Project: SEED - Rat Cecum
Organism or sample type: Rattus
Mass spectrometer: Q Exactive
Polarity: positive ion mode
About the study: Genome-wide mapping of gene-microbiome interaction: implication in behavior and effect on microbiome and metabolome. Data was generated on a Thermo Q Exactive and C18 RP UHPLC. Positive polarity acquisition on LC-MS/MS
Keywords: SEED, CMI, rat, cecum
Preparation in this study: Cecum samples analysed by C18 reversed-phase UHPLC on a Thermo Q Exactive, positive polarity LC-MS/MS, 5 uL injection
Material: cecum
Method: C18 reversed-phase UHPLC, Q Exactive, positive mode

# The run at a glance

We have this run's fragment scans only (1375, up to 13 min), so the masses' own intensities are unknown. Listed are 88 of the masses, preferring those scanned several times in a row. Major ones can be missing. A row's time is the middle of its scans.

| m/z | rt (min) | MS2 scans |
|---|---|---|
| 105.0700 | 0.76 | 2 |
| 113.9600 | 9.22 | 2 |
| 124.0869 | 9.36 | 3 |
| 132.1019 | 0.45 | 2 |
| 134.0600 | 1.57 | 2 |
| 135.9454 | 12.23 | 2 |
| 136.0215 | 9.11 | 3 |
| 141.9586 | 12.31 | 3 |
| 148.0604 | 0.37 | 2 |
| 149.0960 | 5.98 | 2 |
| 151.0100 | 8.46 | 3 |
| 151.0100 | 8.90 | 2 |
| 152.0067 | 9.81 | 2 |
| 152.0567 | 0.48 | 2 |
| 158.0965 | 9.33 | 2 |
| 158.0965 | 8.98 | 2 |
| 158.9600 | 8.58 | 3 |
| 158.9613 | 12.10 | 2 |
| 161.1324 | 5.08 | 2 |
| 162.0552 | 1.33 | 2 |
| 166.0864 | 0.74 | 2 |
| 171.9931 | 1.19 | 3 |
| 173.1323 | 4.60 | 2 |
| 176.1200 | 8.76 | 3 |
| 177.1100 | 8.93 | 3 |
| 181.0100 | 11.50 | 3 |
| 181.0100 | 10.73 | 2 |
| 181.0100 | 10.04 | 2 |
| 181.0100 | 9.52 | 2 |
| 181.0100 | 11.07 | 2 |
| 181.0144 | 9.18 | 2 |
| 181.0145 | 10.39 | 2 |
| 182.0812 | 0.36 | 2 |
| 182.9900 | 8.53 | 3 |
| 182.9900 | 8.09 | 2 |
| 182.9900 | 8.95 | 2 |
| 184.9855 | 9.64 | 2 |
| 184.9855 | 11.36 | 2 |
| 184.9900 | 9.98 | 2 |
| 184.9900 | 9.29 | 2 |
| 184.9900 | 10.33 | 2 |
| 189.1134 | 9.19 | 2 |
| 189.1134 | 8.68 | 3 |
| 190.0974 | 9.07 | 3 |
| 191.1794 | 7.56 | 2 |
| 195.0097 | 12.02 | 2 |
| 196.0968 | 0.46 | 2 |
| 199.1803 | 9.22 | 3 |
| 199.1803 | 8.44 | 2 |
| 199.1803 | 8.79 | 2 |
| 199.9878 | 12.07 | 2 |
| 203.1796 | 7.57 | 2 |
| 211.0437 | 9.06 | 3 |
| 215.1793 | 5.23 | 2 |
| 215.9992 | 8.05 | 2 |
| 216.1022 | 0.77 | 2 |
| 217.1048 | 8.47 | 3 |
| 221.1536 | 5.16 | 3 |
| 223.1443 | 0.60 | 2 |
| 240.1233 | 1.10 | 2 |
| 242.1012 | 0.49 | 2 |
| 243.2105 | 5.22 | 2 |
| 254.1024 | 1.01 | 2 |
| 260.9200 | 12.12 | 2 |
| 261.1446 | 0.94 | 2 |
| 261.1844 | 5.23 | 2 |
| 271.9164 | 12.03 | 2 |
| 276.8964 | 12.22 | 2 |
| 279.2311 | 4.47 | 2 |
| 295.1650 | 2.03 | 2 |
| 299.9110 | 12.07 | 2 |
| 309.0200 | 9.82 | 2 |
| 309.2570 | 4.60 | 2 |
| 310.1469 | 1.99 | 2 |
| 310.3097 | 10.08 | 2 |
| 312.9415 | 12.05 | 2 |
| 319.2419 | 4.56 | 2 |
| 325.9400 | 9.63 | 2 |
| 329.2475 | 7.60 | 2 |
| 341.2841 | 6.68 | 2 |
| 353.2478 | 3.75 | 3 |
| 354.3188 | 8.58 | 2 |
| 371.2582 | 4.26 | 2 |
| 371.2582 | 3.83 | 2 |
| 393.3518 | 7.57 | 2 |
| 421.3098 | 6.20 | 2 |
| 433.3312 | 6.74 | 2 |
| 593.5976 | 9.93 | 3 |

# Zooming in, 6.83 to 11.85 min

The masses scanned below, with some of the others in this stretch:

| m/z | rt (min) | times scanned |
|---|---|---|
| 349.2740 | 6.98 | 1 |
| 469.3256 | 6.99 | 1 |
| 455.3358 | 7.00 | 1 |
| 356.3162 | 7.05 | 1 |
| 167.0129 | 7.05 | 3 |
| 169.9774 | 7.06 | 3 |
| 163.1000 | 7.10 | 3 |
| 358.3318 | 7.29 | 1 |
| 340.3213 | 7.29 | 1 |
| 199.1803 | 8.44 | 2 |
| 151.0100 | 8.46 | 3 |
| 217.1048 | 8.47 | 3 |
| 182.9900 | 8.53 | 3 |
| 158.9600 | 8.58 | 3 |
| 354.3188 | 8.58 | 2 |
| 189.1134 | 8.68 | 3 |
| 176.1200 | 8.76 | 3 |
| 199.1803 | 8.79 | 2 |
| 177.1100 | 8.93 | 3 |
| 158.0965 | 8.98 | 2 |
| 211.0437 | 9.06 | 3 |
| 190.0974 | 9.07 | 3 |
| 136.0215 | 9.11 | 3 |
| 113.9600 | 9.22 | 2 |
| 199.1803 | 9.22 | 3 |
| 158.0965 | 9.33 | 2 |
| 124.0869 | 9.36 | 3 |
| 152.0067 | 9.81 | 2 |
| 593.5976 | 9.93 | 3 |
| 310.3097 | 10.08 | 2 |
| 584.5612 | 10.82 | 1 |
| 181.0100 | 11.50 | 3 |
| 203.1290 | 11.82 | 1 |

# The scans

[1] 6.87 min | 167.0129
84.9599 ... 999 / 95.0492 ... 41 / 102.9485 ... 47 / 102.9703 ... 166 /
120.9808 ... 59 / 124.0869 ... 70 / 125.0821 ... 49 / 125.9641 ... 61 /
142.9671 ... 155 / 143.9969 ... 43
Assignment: Reads as inorganic or metal-containing ion.

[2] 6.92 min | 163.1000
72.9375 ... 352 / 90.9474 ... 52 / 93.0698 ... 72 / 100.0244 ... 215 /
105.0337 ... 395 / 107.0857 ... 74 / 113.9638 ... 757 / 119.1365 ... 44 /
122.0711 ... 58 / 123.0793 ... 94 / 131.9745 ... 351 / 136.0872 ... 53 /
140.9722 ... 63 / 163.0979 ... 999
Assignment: Low-mass fragments fit 107.0857 C8H11+, 93.0698 C7H9+.

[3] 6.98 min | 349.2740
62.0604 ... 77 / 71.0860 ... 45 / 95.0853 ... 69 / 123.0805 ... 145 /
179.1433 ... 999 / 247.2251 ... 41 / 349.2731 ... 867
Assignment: The ion is C22H37O3+.
Peaks:
- 71.0860 C5H11+
- 95.0853 C7H11+
- 123.0805 C8H11O+
- 179.1433 C12H19O+
- 349.2731 C22H37O3+ (precursor)

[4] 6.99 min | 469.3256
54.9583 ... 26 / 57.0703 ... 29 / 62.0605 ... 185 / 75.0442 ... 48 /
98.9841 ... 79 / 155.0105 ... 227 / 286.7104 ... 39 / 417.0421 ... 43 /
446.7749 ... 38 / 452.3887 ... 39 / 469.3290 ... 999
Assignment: Low-mass fragments fit 75.0442 C3H7O2+, 62.0605 C2H8NO+, 57.0703 C4H9+.

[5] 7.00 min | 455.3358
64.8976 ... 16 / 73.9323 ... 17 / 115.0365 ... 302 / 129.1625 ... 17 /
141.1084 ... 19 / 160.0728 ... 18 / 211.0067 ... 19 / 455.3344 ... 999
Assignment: The ion is C24H48NaO6+. This scan alone may not settle the call.
Peaks:
- 115.0365 C3H8NaO3+
- 455.3344 C24H48NaO6+ (precursor)

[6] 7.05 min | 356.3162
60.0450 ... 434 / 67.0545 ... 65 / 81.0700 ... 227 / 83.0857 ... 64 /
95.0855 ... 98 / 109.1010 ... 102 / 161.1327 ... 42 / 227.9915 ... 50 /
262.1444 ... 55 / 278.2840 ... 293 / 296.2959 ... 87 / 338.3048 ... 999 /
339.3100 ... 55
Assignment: Probably Cer 21:1;O2, C21H41NO3, as [M+H]+.
Peaks:
- 60.0450 C2H6NO+
- 67.0545 C5H7+
- 81.0700 C6H9+
- 83.0857 C6H11+
- 95.0855 C7H11+
- 109.1010 C8H13+
- 161.1327 C12H17+
- 278.2840 C19H36N+
- 296.2959 C19H38NO+
- 338.3048 C21H40NO2+

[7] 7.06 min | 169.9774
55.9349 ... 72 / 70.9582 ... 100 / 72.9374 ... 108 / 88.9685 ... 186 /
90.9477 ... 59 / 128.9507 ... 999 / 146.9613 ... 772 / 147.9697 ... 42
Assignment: Reads as inorganic or metal-containing ion.

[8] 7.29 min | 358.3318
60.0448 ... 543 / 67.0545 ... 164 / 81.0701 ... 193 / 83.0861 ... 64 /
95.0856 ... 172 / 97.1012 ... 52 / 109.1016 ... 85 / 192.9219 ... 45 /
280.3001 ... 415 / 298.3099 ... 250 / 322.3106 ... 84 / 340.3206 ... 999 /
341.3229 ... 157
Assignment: Lipid Cer 21:0;O2 (C21H43NO3, [M+H]+); chains and positions are not fixed.
Peaks:
- 60.0448 C2H6NO+
- 67.0545 C5H7+
- 81.0701 C6H9+
- 83.0861 C6H11+
- 95.0856 C7H11+
- 97.1012 C7H13+
- 109.1016 C8H13+
- 280.3001 C19H38N+
- 298.3099 C19H40NO+
- 322.3106 C21H40NO+
- 340.3206 C21H42NO2+

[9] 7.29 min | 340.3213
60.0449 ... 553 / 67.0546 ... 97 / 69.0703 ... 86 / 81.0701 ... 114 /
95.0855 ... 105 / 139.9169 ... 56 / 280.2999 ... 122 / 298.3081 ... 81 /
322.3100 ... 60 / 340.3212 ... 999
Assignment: Elutes with scan 8, and the two masses fit one molecule, C21H43NO3, as [M+H]+ there and [M+H-H2O]+ here. So this ion is probably C21H42NO2+.
Peaks:
- 60.0449 C2H6NO+
- 67.0546 C5H7+
- 69.0703 C5H9+
- 81.0701 C6H9+
- 95.0855 C7H11+
- 280.2999 C19H38N+
- 322.3100 C21H40NO+
- 340.3212 C21H42NO2+ (precursor)

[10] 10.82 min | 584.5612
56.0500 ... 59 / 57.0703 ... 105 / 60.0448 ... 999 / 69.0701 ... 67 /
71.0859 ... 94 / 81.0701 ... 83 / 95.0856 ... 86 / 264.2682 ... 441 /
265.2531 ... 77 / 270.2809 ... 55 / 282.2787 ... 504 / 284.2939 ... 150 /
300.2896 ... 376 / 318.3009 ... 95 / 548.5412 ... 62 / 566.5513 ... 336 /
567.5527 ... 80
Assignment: Likely formula C36H73NO4 ([M+H]+, ion C36H74NO4+).
Peaks:
- 56.0500 C3H6N+
- 57.0703 C4H9+
- 60.0448 C2H6NO+
- 69.0701 C5H9+
- 71.0859 C5H11+
- 81.0701 C6H9+
- 95.0856 C7H11+
- 264.2682 C18H34N+
- 265.2531 C18H33O+
- 282.2787 C18H36NO+
- 284.2939 C18H38NO+
- 300.2896 C18H38NO2+
- 318.3009 C18H40NO3+
- 548.5412 C36H70NO2+
- 566.5513 C36H72NO3+

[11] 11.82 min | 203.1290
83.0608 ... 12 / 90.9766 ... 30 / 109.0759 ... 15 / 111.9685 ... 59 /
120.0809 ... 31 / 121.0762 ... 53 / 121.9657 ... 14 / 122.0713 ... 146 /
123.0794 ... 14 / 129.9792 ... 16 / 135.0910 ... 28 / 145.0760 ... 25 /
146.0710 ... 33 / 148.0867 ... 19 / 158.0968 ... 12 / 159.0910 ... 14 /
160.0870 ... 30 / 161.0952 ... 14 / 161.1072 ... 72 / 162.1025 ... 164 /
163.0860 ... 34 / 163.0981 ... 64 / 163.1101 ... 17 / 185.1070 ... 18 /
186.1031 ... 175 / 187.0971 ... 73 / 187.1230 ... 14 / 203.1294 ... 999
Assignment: The ion is C11H15N4+.
Peaks:
- 83.0608 C4H7N2+
- 109.0759 C6H9N2+
- 120.0809 C8H10N+
- 121.0762 C7H9N2+
- 122.0713 C6H8N3+
- 135.0910 C8H11N2+
- 145.0760 C9H9N2+
- 146.0710 C8H8N3+
- 148.0867 C8H10N3+
- 159.0910 C10H11N2+
- 160.0870 C9H10N3+
- 161.1072 C10H13N2+
- 162.1025 C9H12N3+
- 163.0981 C8H11N4+
- 186.1031 C11H12N3+
- 187.0971 C10H11N4+
- 203.1294 C11H15N4+ (precursor)

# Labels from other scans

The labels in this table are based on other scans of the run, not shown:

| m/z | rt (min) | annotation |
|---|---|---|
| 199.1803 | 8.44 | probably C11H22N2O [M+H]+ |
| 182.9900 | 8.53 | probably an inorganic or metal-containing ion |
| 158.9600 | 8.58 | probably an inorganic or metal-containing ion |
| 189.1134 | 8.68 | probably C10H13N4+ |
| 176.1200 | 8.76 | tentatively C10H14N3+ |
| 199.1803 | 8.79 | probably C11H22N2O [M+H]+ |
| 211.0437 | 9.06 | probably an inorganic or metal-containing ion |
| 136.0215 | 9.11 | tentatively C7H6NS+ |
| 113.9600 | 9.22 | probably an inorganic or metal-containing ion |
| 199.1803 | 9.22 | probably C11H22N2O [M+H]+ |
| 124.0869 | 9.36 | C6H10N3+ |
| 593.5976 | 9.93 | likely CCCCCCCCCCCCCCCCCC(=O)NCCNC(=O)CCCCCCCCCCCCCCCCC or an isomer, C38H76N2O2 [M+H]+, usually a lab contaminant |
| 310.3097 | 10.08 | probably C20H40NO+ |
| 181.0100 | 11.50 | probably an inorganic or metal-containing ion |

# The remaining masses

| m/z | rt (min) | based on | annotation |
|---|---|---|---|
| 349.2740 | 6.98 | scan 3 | C22H37O3+ |
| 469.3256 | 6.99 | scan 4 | not assigned |
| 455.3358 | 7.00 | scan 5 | probably C24H48NaO6+ |
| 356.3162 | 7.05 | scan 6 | likely Cer 21:1;O2, C21H41NO3 [M+H]+ |
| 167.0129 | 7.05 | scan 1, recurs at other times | probably an inorganic or metal-containing ion (perhaps background, or a peak's tail) |
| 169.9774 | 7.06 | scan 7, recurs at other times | probably an inorganic or metal-containing ion (perhaps background, or a peak's tail) |
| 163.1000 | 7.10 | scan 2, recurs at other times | not assigned (perhaps background, or a peak's tail) |
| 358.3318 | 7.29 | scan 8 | Cer 21:0;O2, C21H43NO3 [M+H]+ |
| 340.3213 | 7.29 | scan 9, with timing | probably [M+H-H2O]+ of the molecule that gives 358.3318 (Cer 21:0;O2) |
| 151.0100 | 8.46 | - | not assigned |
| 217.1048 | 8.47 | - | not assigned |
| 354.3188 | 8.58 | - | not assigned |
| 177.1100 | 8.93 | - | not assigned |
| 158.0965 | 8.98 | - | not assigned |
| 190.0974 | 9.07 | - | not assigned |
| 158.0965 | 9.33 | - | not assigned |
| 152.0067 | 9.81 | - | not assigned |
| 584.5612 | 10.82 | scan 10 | probably C36H73NO4 [M+H]+ |
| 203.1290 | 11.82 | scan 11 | C11H15N4+ |

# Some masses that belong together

- At 7.29 min, 2 masses probably come from one molecule, Cer 21:0;O2 (C21H43NO3): 358.3318 [M+H]+ and 340.3213 [M+H-H2O]+.